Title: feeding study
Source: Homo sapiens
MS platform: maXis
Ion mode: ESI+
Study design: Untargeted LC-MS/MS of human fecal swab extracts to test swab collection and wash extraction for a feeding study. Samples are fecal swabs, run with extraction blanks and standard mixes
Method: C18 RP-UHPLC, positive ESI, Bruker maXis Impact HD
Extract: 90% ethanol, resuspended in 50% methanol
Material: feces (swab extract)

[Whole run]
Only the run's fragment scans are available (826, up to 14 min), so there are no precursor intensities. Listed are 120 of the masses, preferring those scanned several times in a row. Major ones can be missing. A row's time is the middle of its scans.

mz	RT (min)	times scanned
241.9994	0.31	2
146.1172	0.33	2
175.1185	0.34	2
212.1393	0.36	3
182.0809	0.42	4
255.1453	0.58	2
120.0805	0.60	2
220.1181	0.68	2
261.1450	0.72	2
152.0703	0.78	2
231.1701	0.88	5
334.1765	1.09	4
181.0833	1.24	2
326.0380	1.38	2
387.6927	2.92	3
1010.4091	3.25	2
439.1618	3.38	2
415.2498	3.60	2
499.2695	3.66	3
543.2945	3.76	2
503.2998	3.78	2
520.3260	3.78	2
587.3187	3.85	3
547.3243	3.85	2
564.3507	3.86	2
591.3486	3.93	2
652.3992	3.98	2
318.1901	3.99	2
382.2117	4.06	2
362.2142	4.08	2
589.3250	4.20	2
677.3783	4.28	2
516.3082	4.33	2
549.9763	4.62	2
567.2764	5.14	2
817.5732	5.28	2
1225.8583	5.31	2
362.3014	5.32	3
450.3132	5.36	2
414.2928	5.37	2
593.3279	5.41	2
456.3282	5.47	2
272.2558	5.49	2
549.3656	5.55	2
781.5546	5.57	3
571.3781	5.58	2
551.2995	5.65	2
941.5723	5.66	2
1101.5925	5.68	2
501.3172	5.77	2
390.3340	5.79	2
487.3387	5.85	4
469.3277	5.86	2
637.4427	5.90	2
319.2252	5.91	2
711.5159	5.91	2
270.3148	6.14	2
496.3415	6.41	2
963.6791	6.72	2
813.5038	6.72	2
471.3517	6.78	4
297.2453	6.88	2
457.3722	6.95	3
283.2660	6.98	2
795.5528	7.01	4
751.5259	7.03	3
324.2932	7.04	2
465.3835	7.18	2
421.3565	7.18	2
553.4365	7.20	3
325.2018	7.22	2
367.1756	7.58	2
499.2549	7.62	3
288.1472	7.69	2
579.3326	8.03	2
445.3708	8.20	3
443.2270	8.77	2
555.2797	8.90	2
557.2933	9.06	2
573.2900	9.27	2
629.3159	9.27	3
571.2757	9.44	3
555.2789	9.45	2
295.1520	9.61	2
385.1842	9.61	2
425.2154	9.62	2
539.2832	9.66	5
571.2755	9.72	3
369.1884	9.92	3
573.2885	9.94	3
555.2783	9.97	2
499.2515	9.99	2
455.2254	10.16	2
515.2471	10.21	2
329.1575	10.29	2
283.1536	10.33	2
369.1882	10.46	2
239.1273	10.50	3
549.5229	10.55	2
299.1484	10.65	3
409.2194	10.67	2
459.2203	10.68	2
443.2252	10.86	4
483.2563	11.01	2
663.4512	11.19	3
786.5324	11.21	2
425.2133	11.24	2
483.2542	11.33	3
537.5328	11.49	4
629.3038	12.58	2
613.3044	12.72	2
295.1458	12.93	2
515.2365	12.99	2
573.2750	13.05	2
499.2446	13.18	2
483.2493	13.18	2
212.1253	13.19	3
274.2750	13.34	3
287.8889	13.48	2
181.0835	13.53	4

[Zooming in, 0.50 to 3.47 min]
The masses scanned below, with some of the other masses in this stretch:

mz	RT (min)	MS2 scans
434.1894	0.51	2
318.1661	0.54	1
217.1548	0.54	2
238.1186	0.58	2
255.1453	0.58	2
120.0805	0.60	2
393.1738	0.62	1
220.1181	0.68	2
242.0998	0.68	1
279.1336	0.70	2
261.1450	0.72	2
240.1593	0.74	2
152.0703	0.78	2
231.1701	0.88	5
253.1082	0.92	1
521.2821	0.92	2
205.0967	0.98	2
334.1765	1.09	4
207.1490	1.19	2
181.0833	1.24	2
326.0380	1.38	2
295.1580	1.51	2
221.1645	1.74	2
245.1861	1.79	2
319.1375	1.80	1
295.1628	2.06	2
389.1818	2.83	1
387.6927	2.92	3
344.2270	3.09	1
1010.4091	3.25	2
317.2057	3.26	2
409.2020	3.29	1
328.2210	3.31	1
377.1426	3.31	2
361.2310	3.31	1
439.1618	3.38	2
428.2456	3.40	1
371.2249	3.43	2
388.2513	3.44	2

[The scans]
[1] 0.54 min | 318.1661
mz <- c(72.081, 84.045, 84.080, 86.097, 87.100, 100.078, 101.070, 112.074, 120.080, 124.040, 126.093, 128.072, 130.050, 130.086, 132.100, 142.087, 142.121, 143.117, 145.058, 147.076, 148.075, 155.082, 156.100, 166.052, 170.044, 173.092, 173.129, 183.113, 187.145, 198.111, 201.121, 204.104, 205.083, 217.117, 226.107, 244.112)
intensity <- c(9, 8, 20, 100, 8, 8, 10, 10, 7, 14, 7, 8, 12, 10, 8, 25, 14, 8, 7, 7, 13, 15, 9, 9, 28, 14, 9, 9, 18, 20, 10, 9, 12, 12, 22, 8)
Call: Likely formula C13H23N3O6 ([M+H]+, ion C13H24N3O6+). This scan alone may not settle the call. Confidence 0.74.
Fragment ions:
  72.081 C4H10N+
  84.045 C4H6NO+
  84.080 C5H10N+
  86.097 C5H12N+
  101.070 C4H9N2O+
  112.074 C6H10NO+
  120.080 C8H10N+
  124.040 C6H6NO2+
  130.050 C5H8NO3+
  130.086 C6H12NO2+
  132.100 C6H14NO2+
  142.087 C7H12NO2+
  142.121 C8H16NO+
  143.117 C7H15N2O+
  147.076 C5H11N2O3+
  148.075 C9H10NO+
  155.082 C7H11N2O2+
  156.100 C8H14NO2+
  170.044 C7H8NO4+
  173.092 C7H13N2O3+
  173.129 C8H17N2O2+
  183.113 C9H15N2O2+
  187.145 C9H19N2O2+
  198.111 C10H16NO3+
  201.121 C9H17N2O3+
  217.117 C9H17N2O4+
  226.107 C11H16NO4+ loss of C2H8N2O2

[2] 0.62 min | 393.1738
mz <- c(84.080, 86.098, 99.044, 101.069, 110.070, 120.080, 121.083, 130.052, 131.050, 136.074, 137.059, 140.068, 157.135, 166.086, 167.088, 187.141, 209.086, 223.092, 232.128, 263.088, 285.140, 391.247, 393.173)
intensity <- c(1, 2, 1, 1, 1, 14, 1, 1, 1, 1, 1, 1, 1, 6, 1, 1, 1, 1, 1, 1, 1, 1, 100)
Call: By mass alone: 84.080 C5H10N+. Ranked ion formulas (unconfirmed): C18H25N4O6+ 0.09. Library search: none.

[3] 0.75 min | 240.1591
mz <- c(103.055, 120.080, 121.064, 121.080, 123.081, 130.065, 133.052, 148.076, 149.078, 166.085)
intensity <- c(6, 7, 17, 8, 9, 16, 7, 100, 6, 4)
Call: Tentatively Salbutamol, CC(C)(C)NCC(O)c1ccc(O)c(CO)c1 (C13H21NO3, [M+H]+). Much of the strong signal is not assigned to this ion.

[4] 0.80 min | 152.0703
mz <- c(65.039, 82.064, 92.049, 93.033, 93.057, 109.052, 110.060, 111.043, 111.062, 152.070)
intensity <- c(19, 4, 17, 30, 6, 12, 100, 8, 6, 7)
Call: [M+H]+ of C8H9NO2, probably Acetaminophen, CC(=O)Nc1ccc(O)cc1. Confidence 0.90.
Fragment ions:
  65.039 C5H5+ loss of C3H5NO2
  82.064 C5H8N+ loss of C3H2O2
  92.049 C6H6N+ loss of C2H4O2
  93.033 C6H5O+ loss of C2H5NO
  110.060 C6H8NO+ loss of C2H2O
  111.043 C6H7O2+ loss of C2H3N
  152.070 precursor
Candidates for C8H9NO2 [M+H]+, with the chance of each:
  90% Acetaminophen, CC(=O)Nc1ccc(O)cc1
  10% not listed

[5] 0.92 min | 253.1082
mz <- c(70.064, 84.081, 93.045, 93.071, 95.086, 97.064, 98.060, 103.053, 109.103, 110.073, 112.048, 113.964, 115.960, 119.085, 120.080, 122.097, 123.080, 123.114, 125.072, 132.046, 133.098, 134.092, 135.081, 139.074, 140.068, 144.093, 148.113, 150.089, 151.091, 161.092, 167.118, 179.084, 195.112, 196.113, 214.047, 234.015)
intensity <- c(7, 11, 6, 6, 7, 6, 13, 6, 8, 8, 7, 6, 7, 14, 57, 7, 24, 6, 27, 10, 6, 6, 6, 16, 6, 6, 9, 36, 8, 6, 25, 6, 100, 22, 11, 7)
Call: By mass alone: 125.072 C6H9N2O+, 122.097 C8H12N+, 112.048 C4H6N3O+, 95.086 C7H11+, 93.071 C7H9+, 84.081 C5H10N+, 70.064 C4H8N+. No confident formula. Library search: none.

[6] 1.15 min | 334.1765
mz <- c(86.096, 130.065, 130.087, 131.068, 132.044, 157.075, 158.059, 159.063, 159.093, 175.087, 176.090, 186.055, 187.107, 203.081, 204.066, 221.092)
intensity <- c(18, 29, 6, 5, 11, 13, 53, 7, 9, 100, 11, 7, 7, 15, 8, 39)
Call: Likely formula C17H23N3O4 ([M+H]+, ion C17H24N3O4+). Confidence 0.80.
Fragment ions:
  86.096 C5H12N+
  130.065 C9H8N+
  130.087 C6H12NO2+
  132.044 C8H6NO+
  157.075 C10H9N2+
  158.059 C10H8NO+
  159.093 C10H11N2+
  175.087 C10H11N2O+
  186.055 C11H8NO2+
  187.107 C8H15N2O3+
  203.081 C11H11N2O2+
  204.066 C11H10NO3+
  221.092 C11H13N2O3+
Candidates for C17H23N3O4 [M+H]+, with the chance of each:
  11% CC(C)CC(NC(=O)C(N)CC1C(=O)Nc2ccccc21)C(=O)O
  4% CC(C)CC(N)C(=O)NC(CC1C(=O)Nc2ccccc21)C(=O)O (in silico)
  85% not listed

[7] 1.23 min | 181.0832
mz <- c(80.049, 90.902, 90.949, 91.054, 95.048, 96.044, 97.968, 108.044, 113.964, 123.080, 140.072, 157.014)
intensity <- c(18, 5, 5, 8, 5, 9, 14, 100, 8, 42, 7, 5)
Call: No confident formula. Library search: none.

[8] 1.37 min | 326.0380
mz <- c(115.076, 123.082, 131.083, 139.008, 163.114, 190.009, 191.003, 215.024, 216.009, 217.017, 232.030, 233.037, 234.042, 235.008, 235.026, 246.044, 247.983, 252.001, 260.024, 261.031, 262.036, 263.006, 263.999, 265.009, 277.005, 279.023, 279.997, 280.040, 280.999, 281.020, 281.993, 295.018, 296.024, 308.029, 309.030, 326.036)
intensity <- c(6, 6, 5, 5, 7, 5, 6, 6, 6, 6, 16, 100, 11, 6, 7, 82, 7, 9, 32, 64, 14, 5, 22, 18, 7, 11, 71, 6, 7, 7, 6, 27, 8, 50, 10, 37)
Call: [M+H]+ of C11H11N5O3S2, probably Urothion, CSc1c(C(O)CO)sc2nc3nc(N)[nH]c(=O)c3nc12. Confidence 0.77.
Fragment ions:
  190.009 C5H8N3OS2+
  217.017 C9H5N4OS+
  235.008 C9H7N4S2+ loss of C2H5NO3
  235.026 C9H7N4O2S+ loss of C2H5NOS
  252.001 C8H6N5OS2+ loss of C3H6O2
  263.006 C10H7N4OS2+ loss of CH5NO2
  263.999 C9H6N5OS2+ loss of C2H6O2
  279.997 C9H6N5O2S2+ loss of C2H6O
  308.029 C11H10N5O2S2+ loss of H2O
  326.036 precursor
Candidates for C11H11N5O3S2 [M+H]+, with the chance of each:
  77% Urothion, CSc1c(C(O)CO)sc2nc3nc(N)[nH]c(=O)c3nc12
  23% not listed

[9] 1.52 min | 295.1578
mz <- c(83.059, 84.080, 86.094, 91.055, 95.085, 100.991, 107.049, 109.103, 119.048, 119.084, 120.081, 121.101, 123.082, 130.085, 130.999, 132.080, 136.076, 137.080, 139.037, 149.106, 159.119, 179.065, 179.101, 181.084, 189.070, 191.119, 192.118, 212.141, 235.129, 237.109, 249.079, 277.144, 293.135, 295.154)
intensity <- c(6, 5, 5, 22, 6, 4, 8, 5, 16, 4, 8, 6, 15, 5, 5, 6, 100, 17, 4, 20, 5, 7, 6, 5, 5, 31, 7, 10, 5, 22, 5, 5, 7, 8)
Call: By mass alone: 121.101 C9H13+, 84.080 C5H10N+. No confident formula. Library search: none.

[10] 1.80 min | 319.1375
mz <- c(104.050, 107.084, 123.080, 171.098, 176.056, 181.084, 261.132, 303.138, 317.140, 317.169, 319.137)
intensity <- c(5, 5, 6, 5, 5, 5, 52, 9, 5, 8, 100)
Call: Ranked ion formulas (unconfirmed): C15H19N4O4+ 0.08. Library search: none.

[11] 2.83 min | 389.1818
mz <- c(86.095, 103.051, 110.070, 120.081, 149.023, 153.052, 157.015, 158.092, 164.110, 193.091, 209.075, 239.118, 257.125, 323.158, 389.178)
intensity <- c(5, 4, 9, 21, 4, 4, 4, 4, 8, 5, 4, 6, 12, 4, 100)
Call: Likely formula C19H24N4O5 ([M+H]+, ion C19H25N4O5+). This scan alone may not settle the call. Confidence 0.75.
Fragment ions:
  86.095 C5H12N+
  103.051 C3H7N2O2+
  110.070 C5H8N3+
  120.081 C8H10N+
  149.023 C8H5O3+
  158.092 C6H12N3O2+
  193.091 C5H13N4O4+
  239.118 C15H15N2O+
  323.158 C16H23N2O5+ loss of C3H2N2
  389.178 precursor

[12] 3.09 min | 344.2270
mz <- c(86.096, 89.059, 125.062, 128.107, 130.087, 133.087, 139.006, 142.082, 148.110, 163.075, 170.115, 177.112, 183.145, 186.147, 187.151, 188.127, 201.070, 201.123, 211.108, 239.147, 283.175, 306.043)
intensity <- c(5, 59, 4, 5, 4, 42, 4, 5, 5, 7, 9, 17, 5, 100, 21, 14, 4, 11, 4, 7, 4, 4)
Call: Tentative composition C14H34NO8+. Confidence 0.76.
Fragment ions:
  89.059 C4H9O2+
  133.087 C6H13O3+
  163.075 C10H11O2+
  170.115 C9H16NO2+
  177.112 C8H17O4+
  186.147 C10H20NO2+
  188.127 C9H18NO3+
  239.147 C10H23O6+
  283.175 C12H27O7+ loss of C2H7NO

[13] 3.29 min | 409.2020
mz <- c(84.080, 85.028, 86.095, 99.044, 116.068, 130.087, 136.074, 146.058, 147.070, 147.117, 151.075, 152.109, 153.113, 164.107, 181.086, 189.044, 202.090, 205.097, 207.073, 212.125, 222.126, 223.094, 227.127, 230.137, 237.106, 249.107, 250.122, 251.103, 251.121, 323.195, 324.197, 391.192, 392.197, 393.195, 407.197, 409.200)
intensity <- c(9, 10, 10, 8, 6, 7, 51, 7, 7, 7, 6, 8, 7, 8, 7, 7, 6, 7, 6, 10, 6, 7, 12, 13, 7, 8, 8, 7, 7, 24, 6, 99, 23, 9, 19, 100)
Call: Neutral losses: H2O to 391.192. Ranked ion formulas (unconfirmed): C23H26FN4O2+ 0.77; C20H27F2N4O3+ 0.13. The first would be C23H25FN4O2 as [M+H]+. Assuming C23H26FN4O2+: fragments: 391.192 C23H24FN4O+, 251.121 C18H16F+, 251.103 C17H15O2+, 249.107 C18H14F+, 237.106 C17H14F+, 205.097 C11H13N2O2+, 181.086 C8H10FN4+, 152.109 C6H15FNO2+, 151.075 C9H11O2+, 146.058 C9H8NO+, 136.074 C8H10NO+, 130.087 C6H12NO2+, 99.044 C5H7O2+, 86.095 C5H12N+, 85.028 C4H5O2+, 84.080 C5H10N+. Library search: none.

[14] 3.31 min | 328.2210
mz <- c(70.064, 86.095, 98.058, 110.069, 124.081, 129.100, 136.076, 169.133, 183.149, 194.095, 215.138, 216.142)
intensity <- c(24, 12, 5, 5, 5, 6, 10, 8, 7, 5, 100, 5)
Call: [M+H]+ of C16H29N3O4; a weak lead is Ile-Pro-Val, CCC(C)C(N)C(=O)N1CCCC1C(=O)NC(C(=O)O)C(C)C or something close to it. Confidence 0.52.
Fragment ions:
  70.064 C4H8N+
  86.095 C5H12N+
  98.058 C5H8NO+
  110.069 C5H8N3+
  129.100 C6H13N2O+
  136.076 C8H10NO+
  169.133 C9H17N2O+
  183.149 C10H19N2O+
  215.138 C10H19N2O3+
Candidates for C16H29N3O4 [M+H]+, with the chance of each:
  27% Ile-Pro-Val, CCC(C)C(N)C(=O)N1CCCC1C(=O)NC(C(=O)O)C(C)C
  13% Leu-Pro-Val, CC(C)CC(N)C(=O)N1CCCC1C(=O)NC(C(=O)O)C(C)C
  60% not listed

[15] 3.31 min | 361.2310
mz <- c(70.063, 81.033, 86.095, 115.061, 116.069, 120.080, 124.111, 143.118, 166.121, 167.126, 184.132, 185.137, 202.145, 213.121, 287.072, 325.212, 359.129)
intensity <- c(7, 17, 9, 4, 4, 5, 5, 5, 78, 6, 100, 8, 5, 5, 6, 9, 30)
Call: By mass alone: 86.095 C5H12N+, 70.063 C4H8N+. Ranked ion formulas (unconfirmed): C17H33N2O6+ 0.17. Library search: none.

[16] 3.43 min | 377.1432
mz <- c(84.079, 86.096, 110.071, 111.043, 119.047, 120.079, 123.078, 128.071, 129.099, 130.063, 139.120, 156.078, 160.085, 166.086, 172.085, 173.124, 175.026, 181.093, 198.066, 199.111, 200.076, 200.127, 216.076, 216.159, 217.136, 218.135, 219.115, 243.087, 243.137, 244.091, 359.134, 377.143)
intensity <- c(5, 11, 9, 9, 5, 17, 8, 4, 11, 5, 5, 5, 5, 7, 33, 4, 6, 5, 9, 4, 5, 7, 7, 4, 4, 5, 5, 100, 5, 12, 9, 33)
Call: [M+H]+ of C17H20N4O6, probably Riboflavin, Cc1cc2nc3c(=O)[nH]c(=O)nc-3n(CC(O)C(O)C(O)CO)c2cc1C. Confidence 0.87.
Fragment ions:
  84.079 C5H10N+
  86.096 C5H12N+
  110.071 C5H8N3+
  111.043 C6H7O2+
  120.079 C8H10N+
  128.071 C6H10NO2+
  130.063 C9H8N+
  160.085 C9H10N3+
  166.086 C9H12NO2+
  172.085 C10H10N3+
  181.093 C4H13N4O4+
  198.066 C11H8N3O+
  199.111 C14H15O+
  216.076 C11H10N3O2+
  359.134 C17H19N4O5+ loss of H2O
  377.143 precursor
Candidates for C17H20N4O6 [M+H]+, with the chance of each:
  87% Riboflavin, Cc1cc2nc3c(=O)[nH]c(=O)nc-3n(CC(O)C(O)C(O)CO)c2cc1C
  13% not listed

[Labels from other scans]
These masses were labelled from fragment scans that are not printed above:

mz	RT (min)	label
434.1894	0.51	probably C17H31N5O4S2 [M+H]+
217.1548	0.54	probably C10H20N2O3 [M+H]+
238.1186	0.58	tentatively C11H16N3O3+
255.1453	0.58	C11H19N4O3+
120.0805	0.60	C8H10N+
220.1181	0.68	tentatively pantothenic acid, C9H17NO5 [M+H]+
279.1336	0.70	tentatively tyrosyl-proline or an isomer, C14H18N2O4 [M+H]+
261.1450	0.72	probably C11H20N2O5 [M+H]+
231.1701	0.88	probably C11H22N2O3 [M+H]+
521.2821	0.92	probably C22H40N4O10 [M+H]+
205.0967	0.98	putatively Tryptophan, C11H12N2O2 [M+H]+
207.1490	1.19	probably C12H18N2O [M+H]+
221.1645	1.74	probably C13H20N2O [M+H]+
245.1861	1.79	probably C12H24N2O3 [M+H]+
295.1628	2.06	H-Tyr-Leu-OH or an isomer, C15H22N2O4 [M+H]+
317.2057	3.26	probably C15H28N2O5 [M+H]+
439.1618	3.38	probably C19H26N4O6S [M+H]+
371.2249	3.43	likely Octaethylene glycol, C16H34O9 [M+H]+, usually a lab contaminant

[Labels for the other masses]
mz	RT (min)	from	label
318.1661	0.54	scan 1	probably C13H23N3O6 [M+H]+
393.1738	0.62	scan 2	no label
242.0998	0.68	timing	probably [M+Na]+ of the molecule that gives 220.1181 (tentatively pantothenic acid)
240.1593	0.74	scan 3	tentatively Salbutamol, C13H21NO3 [M+H]+ (the spectrum may be mixed)
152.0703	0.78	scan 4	likely Acetaminophen, C8H9NO2 [M+H]+
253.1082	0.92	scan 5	no label
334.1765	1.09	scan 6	probably C17H23N3O4 [M+H]+
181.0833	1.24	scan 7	no label
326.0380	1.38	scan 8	likely Urothion, C11H11N5O3S2 [M+H]+
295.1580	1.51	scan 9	no label
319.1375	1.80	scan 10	no label
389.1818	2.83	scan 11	probably C19H24N4O5 [M+H]+
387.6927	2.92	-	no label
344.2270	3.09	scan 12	tentatively C14H34NO8+
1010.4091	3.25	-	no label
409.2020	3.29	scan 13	no label
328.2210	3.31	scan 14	tentatively Ile-Pro-Val or an isomer, C16H29N3O4 [M+H]+
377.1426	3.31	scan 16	likely Riboflavin, C17H20N4O6 [M+H]+
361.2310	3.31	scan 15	no label
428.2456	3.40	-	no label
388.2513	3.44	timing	probably [M+NH4]+ of the molecule that gives 371.2249 (likely Octaethylene glycol), usually a lab contaminant

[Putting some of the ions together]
- At 0.68 min, 2 masses probably come from one molecule, tentatively pantothenic acid (C9H17NO5): 220.1181 [M+H]+ and 242.0998 [M+Na]+.
- At 3.43 min, 2 masses probably come from one molecule, likely Octaethylene glycol (C16H34O9), usually a lab contaminant: 371.2249 [M+H]+ and 388.2513 [M+NH4]+.